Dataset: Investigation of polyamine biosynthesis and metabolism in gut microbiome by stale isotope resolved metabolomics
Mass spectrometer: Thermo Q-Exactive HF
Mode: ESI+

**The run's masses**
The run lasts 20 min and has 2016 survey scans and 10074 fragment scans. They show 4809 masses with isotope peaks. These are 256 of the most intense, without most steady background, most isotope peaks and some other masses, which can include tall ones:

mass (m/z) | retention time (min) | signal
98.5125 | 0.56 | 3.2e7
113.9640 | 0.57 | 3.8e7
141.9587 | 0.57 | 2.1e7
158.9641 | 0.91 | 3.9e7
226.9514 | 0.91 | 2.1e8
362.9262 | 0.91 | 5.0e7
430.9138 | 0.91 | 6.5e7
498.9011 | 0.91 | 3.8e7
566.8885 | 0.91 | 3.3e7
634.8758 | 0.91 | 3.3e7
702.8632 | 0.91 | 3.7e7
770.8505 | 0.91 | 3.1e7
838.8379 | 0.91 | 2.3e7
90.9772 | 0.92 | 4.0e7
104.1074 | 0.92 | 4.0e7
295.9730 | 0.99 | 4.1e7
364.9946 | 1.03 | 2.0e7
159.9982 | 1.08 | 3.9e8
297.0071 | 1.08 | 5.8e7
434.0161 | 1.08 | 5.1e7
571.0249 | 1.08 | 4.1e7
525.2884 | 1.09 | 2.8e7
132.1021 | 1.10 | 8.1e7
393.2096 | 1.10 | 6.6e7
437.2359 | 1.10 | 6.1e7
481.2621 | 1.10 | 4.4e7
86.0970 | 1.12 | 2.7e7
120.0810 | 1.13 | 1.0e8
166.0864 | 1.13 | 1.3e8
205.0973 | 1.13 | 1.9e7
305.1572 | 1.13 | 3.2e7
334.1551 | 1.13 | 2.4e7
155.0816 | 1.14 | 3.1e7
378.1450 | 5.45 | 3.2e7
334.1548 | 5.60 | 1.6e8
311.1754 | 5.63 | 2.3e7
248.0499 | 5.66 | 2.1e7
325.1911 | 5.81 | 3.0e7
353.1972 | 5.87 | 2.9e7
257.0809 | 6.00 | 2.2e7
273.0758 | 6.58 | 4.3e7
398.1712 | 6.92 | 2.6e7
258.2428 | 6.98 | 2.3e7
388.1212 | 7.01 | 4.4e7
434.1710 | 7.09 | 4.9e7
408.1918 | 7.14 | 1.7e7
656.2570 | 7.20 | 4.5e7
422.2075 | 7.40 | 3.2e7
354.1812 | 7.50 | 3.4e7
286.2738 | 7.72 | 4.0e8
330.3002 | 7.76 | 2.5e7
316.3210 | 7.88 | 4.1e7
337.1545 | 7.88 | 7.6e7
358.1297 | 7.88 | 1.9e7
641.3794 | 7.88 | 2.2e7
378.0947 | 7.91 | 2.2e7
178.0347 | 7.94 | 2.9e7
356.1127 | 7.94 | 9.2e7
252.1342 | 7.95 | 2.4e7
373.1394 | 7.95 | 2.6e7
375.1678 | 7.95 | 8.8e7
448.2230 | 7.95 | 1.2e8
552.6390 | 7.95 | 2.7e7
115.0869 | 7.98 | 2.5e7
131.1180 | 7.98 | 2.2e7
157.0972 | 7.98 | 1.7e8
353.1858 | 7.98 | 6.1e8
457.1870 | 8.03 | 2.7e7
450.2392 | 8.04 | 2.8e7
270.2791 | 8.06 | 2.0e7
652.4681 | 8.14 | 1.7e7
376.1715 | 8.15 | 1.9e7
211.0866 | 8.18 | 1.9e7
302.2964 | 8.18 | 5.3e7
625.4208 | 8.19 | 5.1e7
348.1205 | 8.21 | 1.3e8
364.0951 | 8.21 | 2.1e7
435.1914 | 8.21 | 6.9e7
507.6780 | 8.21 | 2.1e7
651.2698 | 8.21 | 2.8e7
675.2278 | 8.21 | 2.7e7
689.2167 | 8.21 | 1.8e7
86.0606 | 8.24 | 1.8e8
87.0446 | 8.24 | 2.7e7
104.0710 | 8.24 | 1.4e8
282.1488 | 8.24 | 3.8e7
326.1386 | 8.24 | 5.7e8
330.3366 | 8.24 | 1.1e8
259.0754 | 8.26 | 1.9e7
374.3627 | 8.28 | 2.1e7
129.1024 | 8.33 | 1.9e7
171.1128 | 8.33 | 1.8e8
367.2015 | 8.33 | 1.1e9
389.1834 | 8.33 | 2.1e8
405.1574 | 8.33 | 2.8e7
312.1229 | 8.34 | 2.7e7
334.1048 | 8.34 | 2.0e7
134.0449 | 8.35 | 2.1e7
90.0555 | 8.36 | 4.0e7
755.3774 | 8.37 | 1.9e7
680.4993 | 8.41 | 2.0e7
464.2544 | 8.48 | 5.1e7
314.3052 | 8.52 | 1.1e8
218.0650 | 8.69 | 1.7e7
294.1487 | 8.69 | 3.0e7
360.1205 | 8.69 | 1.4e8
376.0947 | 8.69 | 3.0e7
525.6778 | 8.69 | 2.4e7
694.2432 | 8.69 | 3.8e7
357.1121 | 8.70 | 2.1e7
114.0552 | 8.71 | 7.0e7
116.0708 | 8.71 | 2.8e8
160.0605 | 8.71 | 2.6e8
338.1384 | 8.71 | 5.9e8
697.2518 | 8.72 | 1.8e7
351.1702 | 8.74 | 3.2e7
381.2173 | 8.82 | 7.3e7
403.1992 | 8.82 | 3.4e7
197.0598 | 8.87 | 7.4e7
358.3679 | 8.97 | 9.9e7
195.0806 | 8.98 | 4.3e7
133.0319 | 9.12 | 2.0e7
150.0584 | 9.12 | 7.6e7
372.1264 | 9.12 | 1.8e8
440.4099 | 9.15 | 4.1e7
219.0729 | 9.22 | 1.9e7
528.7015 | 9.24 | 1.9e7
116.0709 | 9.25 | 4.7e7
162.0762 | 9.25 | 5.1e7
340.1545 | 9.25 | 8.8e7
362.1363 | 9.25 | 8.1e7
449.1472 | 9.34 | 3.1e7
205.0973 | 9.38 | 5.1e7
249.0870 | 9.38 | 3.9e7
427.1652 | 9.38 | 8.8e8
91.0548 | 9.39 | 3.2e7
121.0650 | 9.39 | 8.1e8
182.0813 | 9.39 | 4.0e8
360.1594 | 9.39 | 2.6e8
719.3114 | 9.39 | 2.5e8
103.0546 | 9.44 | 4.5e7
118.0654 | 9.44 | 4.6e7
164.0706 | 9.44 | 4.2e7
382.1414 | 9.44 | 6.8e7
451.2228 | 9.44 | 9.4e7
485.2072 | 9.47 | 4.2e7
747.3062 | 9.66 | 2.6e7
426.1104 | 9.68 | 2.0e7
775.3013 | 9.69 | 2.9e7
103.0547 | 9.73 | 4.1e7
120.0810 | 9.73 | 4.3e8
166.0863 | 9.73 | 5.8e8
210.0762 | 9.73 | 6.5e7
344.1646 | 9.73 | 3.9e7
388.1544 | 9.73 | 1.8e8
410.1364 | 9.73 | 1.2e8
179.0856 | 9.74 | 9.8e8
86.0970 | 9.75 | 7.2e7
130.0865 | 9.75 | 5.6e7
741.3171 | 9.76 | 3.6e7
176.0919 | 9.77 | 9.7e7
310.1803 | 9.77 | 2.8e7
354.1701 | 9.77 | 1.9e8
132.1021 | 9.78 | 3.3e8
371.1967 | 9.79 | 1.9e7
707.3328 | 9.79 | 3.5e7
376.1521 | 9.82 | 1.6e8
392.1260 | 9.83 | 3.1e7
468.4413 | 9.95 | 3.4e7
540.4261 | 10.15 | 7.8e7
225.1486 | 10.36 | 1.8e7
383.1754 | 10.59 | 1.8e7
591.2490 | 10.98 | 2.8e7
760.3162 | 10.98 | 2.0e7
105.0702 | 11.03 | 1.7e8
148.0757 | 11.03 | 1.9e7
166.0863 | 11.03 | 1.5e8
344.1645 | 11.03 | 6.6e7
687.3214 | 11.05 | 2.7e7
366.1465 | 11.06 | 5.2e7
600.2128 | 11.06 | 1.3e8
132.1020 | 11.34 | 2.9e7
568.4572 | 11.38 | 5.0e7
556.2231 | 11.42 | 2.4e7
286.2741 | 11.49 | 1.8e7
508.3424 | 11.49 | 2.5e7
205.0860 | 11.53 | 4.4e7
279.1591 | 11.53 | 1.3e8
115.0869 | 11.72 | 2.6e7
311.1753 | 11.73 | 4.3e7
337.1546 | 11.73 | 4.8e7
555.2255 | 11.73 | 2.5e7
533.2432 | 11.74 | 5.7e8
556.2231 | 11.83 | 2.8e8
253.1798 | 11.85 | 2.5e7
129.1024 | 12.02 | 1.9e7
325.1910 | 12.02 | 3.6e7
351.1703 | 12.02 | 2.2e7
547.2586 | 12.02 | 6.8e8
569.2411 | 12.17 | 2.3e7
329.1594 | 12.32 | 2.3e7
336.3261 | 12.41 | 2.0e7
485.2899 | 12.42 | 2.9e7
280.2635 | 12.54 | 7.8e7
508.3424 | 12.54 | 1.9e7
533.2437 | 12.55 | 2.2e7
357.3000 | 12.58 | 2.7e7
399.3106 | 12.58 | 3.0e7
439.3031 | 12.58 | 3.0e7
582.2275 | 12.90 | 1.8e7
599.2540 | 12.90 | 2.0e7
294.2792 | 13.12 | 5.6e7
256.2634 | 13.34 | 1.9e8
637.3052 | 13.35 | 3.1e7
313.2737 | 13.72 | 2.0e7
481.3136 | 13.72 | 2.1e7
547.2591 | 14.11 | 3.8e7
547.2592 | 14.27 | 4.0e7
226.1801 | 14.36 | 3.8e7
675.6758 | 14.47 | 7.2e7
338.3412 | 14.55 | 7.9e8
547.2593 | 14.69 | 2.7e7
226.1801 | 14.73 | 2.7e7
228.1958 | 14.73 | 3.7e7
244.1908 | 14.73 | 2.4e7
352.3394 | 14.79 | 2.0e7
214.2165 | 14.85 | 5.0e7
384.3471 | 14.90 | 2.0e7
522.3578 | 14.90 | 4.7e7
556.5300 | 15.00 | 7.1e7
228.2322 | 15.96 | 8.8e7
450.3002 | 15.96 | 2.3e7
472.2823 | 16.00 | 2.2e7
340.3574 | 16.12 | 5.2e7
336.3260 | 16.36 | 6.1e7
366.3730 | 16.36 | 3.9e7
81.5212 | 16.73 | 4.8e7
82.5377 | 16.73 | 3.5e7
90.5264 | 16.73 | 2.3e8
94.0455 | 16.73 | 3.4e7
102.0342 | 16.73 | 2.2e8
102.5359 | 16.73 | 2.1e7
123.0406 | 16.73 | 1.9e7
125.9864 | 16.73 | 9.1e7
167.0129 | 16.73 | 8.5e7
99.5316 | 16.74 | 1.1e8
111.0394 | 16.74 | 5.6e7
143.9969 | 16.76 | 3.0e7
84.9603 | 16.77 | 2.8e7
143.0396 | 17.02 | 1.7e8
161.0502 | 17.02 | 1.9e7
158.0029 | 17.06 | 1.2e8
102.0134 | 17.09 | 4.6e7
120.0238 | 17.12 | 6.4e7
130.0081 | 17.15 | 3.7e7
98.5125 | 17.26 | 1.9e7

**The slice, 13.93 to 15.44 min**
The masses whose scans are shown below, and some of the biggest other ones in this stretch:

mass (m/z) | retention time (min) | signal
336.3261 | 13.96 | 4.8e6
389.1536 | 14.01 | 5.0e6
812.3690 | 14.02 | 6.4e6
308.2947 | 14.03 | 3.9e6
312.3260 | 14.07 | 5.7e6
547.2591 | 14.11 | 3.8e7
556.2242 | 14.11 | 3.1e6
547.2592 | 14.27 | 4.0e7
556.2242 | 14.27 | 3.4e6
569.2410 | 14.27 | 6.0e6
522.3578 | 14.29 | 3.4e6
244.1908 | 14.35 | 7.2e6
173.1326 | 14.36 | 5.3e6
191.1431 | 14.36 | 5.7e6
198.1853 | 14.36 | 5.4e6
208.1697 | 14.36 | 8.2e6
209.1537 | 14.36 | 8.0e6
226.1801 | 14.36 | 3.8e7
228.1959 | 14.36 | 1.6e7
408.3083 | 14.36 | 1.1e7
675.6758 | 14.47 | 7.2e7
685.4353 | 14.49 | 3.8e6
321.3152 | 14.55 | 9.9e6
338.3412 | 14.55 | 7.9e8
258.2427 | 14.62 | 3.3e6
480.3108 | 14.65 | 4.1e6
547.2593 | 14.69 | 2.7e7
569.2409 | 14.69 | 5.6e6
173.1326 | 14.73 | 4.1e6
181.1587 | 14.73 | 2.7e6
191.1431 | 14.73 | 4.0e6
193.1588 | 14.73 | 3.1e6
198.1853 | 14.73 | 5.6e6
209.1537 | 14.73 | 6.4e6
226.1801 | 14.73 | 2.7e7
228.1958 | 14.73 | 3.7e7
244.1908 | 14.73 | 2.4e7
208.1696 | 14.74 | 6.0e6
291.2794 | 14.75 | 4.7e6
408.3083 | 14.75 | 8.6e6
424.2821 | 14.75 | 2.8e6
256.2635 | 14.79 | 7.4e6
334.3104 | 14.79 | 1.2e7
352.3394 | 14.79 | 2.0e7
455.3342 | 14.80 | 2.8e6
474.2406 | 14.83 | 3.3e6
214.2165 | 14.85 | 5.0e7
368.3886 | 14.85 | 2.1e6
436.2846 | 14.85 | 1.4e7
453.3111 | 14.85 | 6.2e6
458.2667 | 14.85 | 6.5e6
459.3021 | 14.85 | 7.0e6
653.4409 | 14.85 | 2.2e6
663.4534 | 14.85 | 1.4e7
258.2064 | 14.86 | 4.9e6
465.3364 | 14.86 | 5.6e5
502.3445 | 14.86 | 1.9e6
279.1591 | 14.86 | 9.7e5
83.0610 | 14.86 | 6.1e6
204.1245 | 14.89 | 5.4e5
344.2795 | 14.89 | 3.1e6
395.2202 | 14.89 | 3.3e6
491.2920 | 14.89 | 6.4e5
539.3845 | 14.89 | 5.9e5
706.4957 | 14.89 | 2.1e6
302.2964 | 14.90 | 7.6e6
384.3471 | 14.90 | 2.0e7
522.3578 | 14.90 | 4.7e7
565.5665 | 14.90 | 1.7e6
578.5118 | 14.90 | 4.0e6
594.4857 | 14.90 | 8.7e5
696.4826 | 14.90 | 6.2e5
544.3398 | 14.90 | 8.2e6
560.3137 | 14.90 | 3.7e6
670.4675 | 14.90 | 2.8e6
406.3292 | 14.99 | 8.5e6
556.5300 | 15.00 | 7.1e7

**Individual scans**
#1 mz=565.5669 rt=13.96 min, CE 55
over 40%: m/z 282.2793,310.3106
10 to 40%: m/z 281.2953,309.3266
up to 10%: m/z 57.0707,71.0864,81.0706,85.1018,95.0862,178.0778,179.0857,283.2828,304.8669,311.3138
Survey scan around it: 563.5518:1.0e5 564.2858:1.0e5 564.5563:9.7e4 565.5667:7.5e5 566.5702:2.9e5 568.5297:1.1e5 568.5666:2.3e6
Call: Composition C36H73N2O2+; not identified further.

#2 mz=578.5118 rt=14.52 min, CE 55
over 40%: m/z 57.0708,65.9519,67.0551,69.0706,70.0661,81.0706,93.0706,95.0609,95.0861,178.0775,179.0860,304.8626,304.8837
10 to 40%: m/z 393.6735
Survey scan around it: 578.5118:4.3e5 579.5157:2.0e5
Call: Composition C34H69NNaO4+; not identified further. This ion alone may not settle the call.

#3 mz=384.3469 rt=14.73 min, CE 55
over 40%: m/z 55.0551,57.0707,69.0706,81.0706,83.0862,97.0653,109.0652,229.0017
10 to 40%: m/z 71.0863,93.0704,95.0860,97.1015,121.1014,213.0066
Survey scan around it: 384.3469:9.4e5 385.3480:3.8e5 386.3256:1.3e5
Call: Composition C23H46NO3+; not identified further.
Annotated peaks: 55.0551: C4H7+; 57.0707: C4H9+; 69.0706: C5H9+; 71.0863: C5H11+; 81.0706: C6H9+; 83.0862: C6H11+; 93.0704: C7H9+; 95.0860: C7H11+; 97.0653: C6H9O+; 97.1015: C7H13+; 109.0652: C7H9O+; 121.1014: C9H13+

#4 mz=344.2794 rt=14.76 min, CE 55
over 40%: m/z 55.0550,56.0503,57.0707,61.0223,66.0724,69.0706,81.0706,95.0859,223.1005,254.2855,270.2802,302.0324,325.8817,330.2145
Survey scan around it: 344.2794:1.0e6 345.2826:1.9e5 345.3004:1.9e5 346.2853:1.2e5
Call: Composition C19H38NO4+; not identified further.
Annotated peaks: 55.0550: C4H7+; 56.0503: C3H6N+; 57.0707: C4H9+; 69.0706: C5H9+; 81.0706: C6H9+; 95.0859: C7H11+; 254.2855: C17H36N+ loss of C2H2O4; 270.2802: C17H36NO+ loss of C2H2O3

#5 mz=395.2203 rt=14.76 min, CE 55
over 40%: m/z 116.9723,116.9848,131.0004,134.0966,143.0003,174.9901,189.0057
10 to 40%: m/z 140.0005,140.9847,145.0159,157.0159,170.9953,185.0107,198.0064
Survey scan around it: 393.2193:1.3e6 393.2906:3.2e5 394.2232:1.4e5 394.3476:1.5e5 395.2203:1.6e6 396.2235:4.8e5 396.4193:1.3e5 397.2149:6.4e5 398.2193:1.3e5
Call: Fragments with one fitting formula: 134.0966 C9H12N+. No confident formula. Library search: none.

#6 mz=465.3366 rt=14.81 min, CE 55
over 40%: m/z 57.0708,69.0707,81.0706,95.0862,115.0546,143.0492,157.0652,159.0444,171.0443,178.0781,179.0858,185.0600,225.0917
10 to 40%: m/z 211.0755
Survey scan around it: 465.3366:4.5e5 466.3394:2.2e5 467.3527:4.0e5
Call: Best ion formula, uncertain: C31H45O3+.
Annotated peaks: 57.0708: C4H9+; 69.0707: C5H9+; 81.0706: C6H9+; 95.0862: C7H11+; 115.0546: C9H7+; 143.0492: C10H7O+; 157.0652: C11H9O+; 159.0444: C10H7O2+; 171.0443: C11H7O2+; 178.0781: C14H10+•; 179.0858: C14H11+; 185.0600: C12H9O2+; 211.0755: C14H11O2+; 225.0917: C15H13O2+

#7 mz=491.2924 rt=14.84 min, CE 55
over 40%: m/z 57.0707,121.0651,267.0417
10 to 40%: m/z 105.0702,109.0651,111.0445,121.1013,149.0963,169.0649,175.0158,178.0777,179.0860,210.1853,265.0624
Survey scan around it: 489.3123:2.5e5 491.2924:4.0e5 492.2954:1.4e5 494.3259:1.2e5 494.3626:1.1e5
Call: C28H44O5P+; most likely C28H43O5P as [M+H]+. No structure assigned.
Annotated peaks: 57.0707: C4H9+; 105.0702: C8H9+; 109.0651: C7H9O+; 111.0445: C6H7O2+; 121.0651: C8H9O+; 121.1013: C9H13+; 149.0963: C10H13O+; 169.0649: C12H9O+; 175.0158: C6H8O4P+; 178.0777: C14H10+•; 179.0860: C14H11+

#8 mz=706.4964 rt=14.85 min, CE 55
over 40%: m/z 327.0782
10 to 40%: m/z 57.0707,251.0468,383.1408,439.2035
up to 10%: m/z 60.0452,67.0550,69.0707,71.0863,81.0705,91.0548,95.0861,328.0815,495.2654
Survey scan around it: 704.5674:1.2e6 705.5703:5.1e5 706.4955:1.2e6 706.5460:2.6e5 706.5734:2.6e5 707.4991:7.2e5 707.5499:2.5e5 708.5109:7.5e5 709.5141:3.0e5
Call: Fragments with one fitting formula: 95.0861 C7H11+, 81.0705 C6H9+, 69.0707 C5H9+, 67.0550 C5H7+. No confident formula. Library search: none.

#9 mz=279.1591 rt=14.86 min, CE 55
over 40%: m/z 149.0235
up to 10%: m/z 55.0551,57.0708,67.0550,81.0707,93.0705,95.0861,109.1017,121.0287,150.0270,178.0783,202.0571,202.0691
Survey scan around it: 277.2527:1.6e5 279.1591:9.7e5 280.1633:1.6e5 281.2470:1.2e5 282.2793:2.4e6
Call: C16H23O4+; most likely C16H22O4 as [M+H]+. No structure assigned. Likely class: Benzene and substituted derivatives.
Annotated peaks: 55.0551: C4H7+; 57.0708: C4H9+; 67.0550: C5H7+; 81.0707: C6H9+; 95.0861: C7H11+; 121.0287: C7H5O2+; 149.0235: C8H5O3+

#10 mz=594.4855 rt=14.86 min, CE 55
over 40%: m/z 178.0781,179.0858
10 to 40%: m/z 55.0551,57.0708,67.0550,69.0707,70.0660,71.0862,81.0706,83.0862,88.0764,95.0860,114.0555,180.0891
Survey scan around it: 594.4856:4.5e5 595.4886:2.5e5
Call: Composition C34H69KNO4+; not identified further. This ion alone may not settle the call.
Annotated peaks: 55.0551: C4H7+; 57.0708: C4H9+; 67.0550: C5H7+; 69.0707: C5H9+; 70.0660: C4H8N+; 71.0862: C5H11+; 81.0706: C6H9+; 83.0862: C6H11+; 88.0764: C4H10NO+; 95.0860: C7H11+; 114.0555: C5H8NO2+

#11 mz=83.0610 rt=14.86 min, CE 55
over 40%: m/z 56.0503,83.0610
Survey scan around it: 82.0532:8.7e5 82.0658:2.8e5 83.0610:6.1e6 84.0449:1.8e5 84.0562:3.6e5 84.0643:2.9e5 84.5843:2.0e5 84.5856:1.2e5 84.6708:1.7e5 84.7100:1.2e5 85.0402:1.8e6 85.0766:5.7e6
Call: C4H7N2+; most likely C4H6N2 as [M+H]+. No structure assigned.
Possible structures for C4H6N2 [M+H]+ (probability): Fomepizole, Cc1cn[nH]c1 29%; 4-methylimidazole, Cc1cnc[nH]1 8%; 1-Methylimidazole, Cn1ccnc1 8%; 2-Methylimidazole, Cc1ncc[nH]1 4%; something else 51%
Annotated peaks: 56.0503: C3H6N+ loss of HCN; 83.0610: C4H7N2+ precursor

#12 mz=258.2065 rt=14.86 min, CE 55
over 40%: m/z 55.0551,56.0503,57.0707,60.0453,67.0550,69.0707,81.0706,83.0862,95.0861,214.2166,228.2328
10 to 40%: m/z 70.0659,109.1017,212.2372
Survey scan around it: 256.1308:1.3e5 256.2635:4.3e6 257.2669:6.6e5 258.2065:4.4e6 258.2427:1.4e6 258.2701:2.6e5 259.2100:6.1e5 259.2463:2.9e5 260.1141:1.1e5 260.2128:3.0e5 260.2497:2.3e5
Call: C14H28NO3+; most likely C14H27NO3 as [M+H]+. No structure assigned.
Annotated peaks: 55.0551: C4H7+; 56.0503: C3H6N+; 57.0707: C4H9+; 60.0453: C2H6NO+; 67.0550: C5H7+; 69.0707: C5H9+; 70.0659: C4H8N+; 81.0706: C6H9+; 83.0862: C6H11+; 95.0861: C7H11+; 109.1017: C8H13+; 214.2166: C13H28NO+ loss of CO2

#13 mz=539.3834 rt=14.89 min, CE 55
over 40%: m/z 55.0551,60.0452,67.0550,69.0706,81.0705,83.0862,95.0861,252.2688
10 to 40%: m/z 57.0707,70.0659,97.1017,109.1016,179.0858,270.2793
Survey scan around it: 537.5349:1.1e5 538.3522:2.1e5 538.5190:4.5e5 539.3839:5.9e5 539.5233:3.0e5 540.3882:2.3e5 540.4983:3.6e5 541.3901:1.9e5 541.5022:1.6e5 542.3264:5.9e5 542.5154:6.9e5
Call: C33H51N2O4+; most likely C33H47NO4 as [M+NH4]+. No structure assigned. A better scan would help confirm this.
Possible structures for C33H47NO4 [M+NH4]+ (probability): CCCCCCCCCCCCCC=CC(O)C(CO)NC(=O)OCC1c2ccccc2-c2ccccc21 31%; 18-(9H-fluoren-9-ylmethoxycarbonylamino)octadecanoic acid, O=C(O)CCCCCCCCCCCCCCCCCNC(=O)OCC1c2ccccc2-c2ccccc21 3%; something else 66%
Annotated peaks: 55.0551: C4H7+; 57.0707: C4H9+; 60.0452: C2H6NO+; 67.0550: C5H7+; 69.0706: C5H9+; 70.0659: C4H8N+; 81.0705: C6H9+; 83.0862: C6H11+; 95.0861: C7H11+; 97.1017: C7H13+; 109.1016: C8H13+; 179.0858: C14H11+

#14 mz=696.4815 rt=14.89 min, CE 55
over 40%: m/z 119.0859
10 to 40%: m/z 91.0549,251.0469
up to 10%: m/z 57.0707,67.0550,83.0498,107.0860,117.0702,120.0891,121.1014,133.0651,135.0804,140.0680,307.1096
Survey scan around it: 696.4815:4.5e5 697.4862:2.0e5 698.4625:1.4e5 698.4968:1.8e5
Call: Fragments with one fitting formula: 119.0859 C9H11+, 107.0860 C8H11+, 91.0549 C7H7+. No confident formula. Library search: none.

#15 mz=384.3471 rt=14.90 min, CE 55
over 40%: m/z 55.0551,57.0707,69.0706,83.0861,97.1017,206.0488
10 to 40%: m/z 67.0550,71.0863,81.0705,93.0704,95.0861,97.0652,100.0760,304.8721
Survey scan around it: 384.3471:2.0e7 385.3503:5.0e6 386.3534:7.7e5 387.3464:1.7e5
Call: C23H46NO3+; most likely C23H45NO3 as [M+H]+. No structure assigned.
Annotated peaks: 55.0551: C4H7+; 57.0707: C4H9+; 67.0550: C5H7+; 69.0706: C5H9+; 71.0863: C5H11+; 81.0705: C6H9+; 83.0861: C6H11+; 93.0704: C7H9+; 95.0861: C7H11+; 97.0652: C6H9O+; 97.1017: C7H13+; 100.0760: C5H10NO+

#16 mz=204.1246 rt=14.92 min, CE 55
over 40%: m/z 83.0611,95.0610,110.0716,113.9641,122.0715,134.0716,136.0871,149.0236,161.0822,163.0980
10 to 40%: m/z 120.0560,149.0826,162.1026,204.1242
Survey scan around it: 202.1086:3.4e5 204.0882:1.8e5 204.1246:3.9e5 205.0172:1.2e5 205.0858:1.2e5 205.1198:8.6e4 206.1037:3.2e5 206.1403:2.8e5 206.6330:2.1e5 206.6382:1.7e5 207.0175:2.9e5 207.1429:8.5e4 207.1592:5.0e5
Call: Best ion formula, uncertain: C10H14N5+.
Annotated peaks: 83.0611: C4H7N2+; 95.0610: C5H7N2+; 110.0716: C5H8N3+ loss of C5H6N2; 120.0560: C6H6N3+ loss of C4H8N2; 122.0715: C6H8N3+ loss of C4H6N2; 134.0716: C7H8N3+ loss of C3H6N2; 136.0871: C7H10N3+ loss of C3H4N2; 149.0826: C7H9N4+ loss of C3H5N; 161.0822: C8H9N4+ loss of C2H5N; 162.1026: C9H12N3+ loss of CH2N2; 163.0980: C8H11N4+ loss of C2H3N; 204.1242: C10H14N5+ precursor

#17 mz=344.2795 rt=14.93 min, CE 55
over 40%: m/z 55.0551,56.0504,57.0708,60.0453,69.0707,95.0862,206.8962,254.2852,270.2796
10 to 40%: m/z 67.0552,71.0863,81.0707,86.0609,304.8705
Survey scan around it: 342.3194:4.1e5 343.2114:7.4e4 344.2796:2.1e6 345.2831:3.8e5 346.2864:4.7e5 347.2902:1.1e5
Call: Best ion formula, uncertain: C19H38NO4+.
Annotated peaks: 55.0551: C4H7+; 56.0504: C3H6N+; 57.0708: C4H9+; 60.0453: C2H6NO+; 67.0552: C5H7+; 69.0707: C5H9+; 71.0863: C5H11+; 81.0707: C6H9+; 86.0609: C4H8NO+; 95.0862: C7H11+; 254.2852: C17H36N+ loss of C2H2O4; 270.2796: C17H36NO+ loss of C2H2O3

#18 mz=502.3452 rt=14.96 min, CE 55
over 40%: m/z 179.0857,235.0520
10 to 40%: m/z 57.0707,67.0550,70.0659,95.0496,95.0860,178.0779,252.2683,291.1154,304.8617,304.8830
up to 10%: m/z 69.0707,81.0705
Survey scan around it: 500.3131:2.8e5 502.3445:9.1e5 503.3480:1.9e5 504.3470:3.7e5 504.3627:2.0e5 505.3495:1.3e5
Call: Fragments with one fitting formula: 95.0860 C7H11+, 95.0496 C6H7O+, 81.0705 C6H9+, 70.0659 C4H8N+, 69.0707 C5H9+, 67.0550 C5H7+. Possible markers: 70.0659 (proline immonium). No confident formula. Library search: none.

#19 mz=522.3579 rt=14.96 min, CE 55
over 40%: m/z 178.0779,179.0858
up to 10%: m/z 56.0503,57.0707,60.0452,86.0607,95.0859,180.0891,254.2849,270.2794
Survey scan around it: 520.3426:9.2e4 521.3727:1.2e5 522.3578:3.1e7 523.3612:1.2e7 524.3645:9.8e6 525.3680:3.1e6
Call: Appears at about the same time as scan 13, and together they fit one molecule, C33H47NO4, as [M+NH4]+ there and [M+H]+ here. So this ion is probably C33H48NO4+.
Annotated peaks: 178.0779: C14H10+•; 179.0858: C14H11+

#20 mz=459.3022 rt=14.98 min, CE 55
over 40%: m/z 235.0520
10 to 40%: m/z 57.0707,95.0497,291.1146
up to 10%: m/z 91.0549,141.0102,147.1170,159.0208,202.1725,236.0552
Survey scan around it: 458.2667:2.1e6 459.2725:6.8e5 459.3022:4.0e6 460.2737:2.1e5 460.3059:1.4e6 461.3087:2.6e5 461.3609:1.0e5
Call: Best ion formula, uncertain: C28H44O3P+.
Possible structures for C28H43O3P [M+H]+ (probability): bis(2,4-ditert-butylphenyl) hydrogen phosphite, CC(C)(C)c1ccc(OP(O)Oc2ccc(C(C)(C)C)cc2C(C)(C)C)c(C(C)(C)C)c1 16%; bis(4-tert-butylphenyl) 2-ethylhexyl phosphite, CCCCC(CC)COP(Oc1ccc(C(C)(C)C)cc1)Oc1ccc(C(C)(C)C)cc1 4%; bis(3,5-ditert-butylphenyl) hydrogen phosphite, CC(C)(C)c1cc(OP(O)Oc2cc(C(C)(C)C)cc(C(C)(C)C)c2)cc(C(C)(C)C)c1 3%; something else 77%
Annotated peaks: 57.0707: C4H9+; 91.0549: C7H7+; 147.1170: C11H15+; 159.0208: C6H8O3P+; 235.0520: C12H12O3P+

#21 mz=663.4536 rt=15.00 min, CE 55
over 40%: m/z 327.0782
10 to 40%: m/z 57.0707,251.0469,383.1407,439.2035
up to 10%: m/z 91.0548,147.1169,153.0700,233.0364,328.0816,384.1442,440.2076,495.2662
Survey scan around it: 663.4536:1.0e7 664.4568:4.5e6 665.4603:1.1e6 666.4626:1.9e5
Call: C42H64O4P+; most likely C42H63O4P as [M+H]+. No structure assigned.

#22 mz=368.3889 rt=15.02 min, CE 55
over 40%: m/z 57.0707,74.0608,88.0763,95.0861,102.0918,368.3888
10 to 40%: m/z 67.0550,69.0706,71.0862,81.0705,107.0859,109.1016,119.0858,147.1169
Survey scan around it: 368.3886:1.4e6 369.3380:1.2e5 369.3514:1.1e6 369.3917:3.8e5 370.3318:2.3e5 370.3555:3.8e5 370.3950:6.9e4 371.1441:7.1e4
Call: Tentatively tetracosanamide, CCCCCCCCCCCCCCCCCCCCCCCC(N)=O or a related isomer (C24H49NO, [M+H]+).
Possible structures for C24H49NO [M+H]+ (probability): tetracosanamide, CCCCCCCCCCCCCCCCCCCCCCCC(N)=O 38%; something else 62%
Annotated peaks: 57.0707: C4H9+; 67.0550: C5H7+; 69.0706: C5H9+; 71.0862: C5H11+; 74.0608: C3H8NO+; 81.0705: C6H9+; 88.0763: C4H10NO+; 95.0861: C7H11+; 102.0918: C5H12NO+; 107.0859: C8H11+; 109.1016: C8H13+; 368.3888: C24H50NO+ precursor

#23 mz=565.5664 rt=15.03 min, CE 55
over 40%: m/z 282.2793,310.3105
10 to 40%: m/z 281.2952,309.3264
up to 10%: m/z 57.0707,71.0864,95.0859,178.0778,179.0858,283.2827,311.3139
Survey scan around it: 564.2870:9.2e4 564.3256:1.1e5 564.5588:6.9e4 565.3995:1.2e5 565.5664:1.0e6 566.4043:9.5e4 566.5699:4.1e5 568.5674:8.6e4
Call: Composition C36H73N2O2+; not identified further.

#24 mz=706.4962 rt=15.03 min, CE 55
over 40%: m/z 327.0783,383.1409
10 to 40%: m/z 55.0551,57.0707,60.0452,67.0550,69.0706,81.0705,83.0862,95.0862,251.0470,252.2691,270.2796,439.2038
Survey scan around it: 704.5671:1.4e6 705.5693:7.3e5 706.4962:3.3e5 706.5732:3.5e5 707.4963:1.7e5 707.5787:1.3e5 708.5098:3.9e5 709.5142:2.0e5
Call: Fragments with one fitting formula: 95.0862 C7H11+, 83.0862 C6H11+, 81.0705 C6H9+, 69.0706 C5H9+, 67.0550 C5H7+. No confident formula. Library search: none. The spectrum may be mixed.

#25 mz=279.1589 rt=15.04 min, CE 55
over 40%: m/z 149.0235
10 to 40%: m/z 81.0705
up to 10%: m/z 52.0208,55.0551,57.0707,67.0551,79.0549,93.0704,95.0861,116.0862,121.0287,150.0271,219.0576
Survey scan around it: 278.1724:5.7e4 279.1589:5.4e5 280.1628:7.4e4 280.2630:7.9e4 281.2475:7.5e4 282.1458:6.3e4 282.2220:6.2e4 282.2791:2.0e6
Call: C16H23O4+; most likely C16H22O4 as [M+H]+. No structure assigned. Likely class: Benzene and substituted derivatives.
Annotated peaks: 67.0551: C5H7+; 81.0705: C6H9+; 95.0861: C7H11+; 121.0287: C7H5O2+; 149.0235: C8H5O3+

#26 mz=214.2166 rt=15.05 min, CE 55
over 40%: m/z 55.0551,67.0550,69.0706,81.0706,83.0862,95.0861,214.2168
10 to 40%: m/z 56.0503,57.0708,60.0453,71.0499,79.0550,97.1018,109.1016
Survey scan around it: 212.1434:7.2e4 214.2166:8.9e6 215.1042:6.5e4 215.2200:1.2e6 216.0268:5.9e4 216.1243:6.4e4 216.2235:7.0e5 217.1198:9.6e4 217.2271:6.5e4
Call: C13H28NO+; most likely C13H27NO as [M+H]+. No structure assigned.
Possible structures for C13H27NO [M+H]+ (probability): 2-aminotridecanal, CCCCCCCCCCCC(N)C=O 25%; 1-aminotridecan-2-one, CCCCCCCCCCCC(=O)CN 5%; something else 70%
Annotated peaks: 55.0551: C4H7+; 56.0503: C3H6N+; 57.0708: C4H9+; 60.0453: C2H6NO+; 67.0550: C5H7+; 69.0706: C5H9+; 71.0499: C4H7O+; 79.0550: C6H7+; 81.0706: C6H9+; 83.0862: C6H11+; 95.0861: C7H11+; 97.1018: C7H13+; 109.1016: C8H13+; 214.2168: C13H28NO+ precursor

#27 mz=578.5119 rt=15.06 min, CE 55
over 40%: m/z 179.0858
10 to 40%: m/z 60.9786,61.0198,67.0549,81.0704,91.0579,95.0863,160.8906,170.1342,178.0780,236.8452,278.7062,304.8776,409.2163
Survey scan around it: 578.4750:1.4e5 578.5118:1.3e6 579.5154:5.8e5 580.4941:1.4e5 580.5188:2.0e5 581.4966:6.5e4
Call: Composition C34H69NNaO4+; not identified further. This ion alone may not settle the call. Much of the strong signal is not assigned to this ion.

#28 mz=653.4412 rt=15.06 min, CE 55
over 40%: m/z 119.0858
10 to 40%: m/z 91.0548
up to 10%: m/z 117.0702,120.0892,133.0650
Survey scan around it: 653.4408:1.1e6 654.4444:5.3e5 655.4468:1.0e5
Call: Candidate ion formulas, none certain: C40H61O7+ 0.83. If right, neutral C40H60O7, [M+H]+. If C40H61O7+: peaks explained: 119.0858 C9H11+, 117.0702 C9H9+, 91.0548 C7H7+. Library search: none.

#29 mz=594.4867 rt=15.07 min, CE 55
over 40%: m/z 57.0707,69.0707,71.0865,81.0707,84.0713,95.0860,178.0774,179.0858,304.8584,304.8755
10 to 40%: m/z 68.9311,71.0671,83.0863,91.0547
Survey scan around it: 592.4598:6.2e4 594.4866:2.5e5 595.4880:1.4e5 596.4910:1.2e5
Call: Composition C34H69KNO4+; not identified further. This ion alone may not settle the call.

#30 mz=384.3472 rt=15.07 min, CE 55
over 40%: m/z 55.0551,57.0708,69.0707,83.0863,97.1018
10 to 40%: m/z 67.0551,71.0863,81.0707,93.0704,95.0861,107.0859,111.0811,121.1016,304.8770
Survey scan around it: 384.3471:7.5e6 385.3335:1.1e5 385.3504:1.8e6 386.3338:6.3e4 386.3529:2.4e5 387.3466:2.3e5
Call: C23H46NO3+; most likely C23H45NO3 as [M+H]+. No structure assigned.
Annotated peaks: 55.0551: C4H7+; 57.0708: C4H9+; 67.0551: C5H7+; 69.0707: C5H9+; 71.0863: C5H11+; 81.0707: C6H9+; 83.0863: C6H11+; 93.0704: C7H9+; 95.0861: C7H11+; 97.1018: C7H13+; 107.0859: C8H11+; 111.0811: C7H11O+; 121.1016: C9H13+

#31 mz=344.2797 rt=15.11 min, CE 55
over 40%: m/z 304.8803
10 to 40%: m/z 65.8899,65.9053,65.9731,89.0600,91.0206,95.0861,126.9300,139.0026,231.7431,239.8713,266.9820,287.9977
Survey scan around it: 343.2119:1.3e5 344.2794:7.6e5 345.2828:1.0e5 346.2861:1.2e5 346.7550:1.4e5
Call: Best ion formula, uncertain: C19H38NO4+. A better scan would help confirm this. Much of the strong signal is not assigned to this ion.

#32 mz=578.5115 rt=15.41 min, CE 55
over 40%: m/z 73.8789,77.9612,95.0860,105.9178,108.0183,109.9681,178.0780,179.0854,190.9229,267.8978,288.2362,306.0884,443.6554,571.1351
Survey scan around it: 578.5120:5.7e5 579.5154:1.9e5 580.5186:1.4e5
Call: Composition C34H69NNaO4+; not identified further. This ion alone may not settle the call. Much of the strong signal is not assigned to this ion.

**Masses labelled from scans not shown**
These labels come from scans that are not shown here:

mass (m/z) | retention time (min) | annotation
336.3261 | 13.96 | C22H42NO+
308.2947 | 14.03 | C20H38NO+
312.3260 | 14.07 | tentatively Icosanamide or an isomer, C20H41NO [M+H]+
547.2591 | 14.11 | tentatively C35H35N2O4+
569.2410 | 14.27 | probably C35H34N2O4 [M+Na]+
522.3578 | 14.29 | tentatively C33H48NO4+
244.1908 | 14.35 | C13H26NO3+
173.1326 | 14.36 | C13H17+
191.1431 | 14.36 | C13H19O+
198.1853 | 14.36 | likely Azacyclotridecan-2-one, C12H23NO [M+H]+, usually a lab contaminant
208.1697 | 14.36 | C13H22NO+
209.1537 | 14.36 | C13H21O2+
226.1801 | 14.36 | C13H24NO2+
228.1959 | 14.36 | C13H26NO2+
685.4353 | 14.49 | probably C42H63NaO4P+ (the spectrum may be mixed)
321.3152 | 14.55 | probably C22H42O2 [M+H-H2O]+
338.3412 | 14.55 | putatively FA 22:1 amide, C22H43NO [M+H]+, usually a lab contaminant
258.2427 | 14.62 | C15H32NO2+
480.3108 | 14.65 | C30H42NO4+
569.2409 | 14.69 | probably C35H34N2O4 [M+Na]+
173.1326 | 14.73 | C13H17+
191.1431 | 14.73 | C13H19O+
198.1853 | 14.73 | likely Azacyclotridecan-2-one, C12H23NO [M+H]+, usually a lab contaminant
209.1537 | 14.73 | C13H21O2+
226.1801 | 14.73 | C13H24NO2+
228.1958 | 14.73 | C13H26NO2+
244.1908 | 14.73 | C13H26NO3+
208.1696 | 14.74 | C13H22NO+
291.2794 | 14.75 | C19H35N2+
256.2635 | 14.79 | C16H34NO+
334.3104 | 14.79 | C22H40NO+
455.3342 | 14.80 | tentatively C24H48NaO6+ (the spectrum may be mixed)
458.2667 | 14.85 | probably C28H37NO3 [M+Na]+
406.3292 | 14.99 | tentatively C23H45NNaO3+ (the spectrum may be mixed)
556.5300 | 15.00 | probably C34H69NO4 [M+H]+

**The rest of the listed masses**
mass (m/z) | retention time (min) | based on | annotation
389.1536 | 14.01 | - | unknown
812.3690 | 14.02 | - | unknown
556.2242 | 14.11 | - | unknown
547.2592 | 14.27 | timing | probably [M+H]+ of the molecule that gives 569.2410 (C35H34N2O4)
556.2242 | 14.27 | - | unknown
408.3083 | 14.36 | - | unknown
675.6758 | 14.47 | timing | probably [2M+H]+ of the molecule that gives 338.3412 (putatively FA 22:1 amide), usually a lab contaminant
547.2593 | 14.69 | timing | probably [M+H]+ of the molecule that gives 569.2409 (C35H34N2O4)
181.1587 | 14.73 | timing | probably [M+H-NH3]+ of the molecule that gives 198.1853 (likely Azacyclotridecan-2-one), usually a lab contaminant
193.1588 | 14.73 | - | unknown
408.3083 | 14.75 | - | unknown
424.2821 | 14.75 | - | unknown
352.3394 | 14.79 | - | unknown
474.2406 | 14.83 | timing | probably [M+K]+ of the molecule that gives 458.2667 (C28H37NO3)
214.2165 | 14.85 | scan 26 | probably C13H27NO [M+H]+
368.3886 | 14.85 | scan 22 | tentatively tetracosanamide or an isomer, C24H49NO [M+H]+, usually a lab contaminant
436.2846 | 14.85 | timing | probably [M+H]+ of the molecule that gives 458.2667 (C28H37NO3)
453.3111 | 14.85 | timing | probably [M+NH4]+ of the molecule that gives 458.2667 (C28H37NO3)
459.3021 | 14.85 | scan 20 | tentatively C28H44O3P+
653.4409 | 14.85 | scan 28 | unknown
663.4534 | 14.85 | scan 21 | probably C42H63O4P [M+H]+
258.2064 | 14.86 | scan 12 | probably C14H27NO3 [M+H]+
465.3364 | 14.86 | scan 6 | tentatively C31H45O3+
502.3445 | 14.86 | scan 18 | unknown
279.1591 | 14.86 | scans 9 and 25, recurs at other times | probably C16H22O4 [M+H]+ (perhaps background, or a peak's tail)
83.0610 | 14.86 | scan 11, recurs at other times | probably C4H6N2 [M+H]+ (perhaps background, or a peak's tail)
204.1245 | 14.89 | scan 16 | tentatively C10H14N5+
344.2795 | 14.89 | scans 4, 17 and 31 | C19H38NO4+
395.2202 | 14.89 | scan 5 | unknown
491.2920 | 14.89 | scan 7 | probably C28H43O5P [M+H]+
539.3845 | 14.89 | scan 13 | probably C33H47NO4 [M+NH4]+
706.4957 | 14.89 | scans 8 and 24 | unknown
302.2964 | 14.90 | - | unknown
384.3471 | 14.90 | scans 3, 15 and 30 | probably C23H45NO3 [M+H]+
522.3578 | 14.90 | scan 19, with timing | probably [M+H]+ of the molecule that gives 539.3845 (C33H47NO4)
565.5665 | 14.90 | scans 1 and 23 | probably C36H73N2O2+
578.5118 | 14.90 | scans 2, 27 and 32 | probably C34H69NNaO4+
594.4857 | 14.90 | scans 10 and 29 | probably C34H69KNO4+
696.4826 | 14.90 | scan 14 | unknown
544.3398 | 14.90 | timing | probably [M+Na]+ of the molecule that gives 539.3845 (C33H47NO4)
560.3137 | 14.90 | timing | probably [M+K]+ of the molecule that gives 539.3845 (C33H47NO4)
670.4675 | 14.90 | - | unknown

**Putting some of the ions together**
- At 14.27 min, 2 masses probably come from one molecule, C35H34N2O4: 569.2410 [M+Na]+ and 547.2592 [M+H]+.
- At 14.55 min, 2 masses probably come from one molecule, putatively FA 22:1 amide (C22H43NO), usually a lab contaminant: 338.3412 [M+H]+ and 675.6758 [2M+H]+.
- At 14.69 min, 2 masses probably come from one molecule, C35H34N2O4: 569.2409 [M+Na]+ and 547.2593 [M+H]+.
- At 14.73 min, 2 masses probably come from one molecule, likely Azacyclotridecan-2-one (C12H23NO), usually a lab contaminant: 198.1853 [M+H]+ and 181.1587 [M+H-NH3]+.
- At 14.85 min, 4 masses probably come from one molecule, C28H37NO3: 458.2667 [M+Na]+, 436.2846 [M+H]+, 453.3111 [M+NH4]+ and 474.2406 [M+K]+.
- At 14.89 min, 4 masses probably come from one molecule, C33H47NO4: 539.3845 [M+NH4]+, 522.3578 [M+H]+, 544.3398 [M+Na]+ and 560.3137 [M+K]+.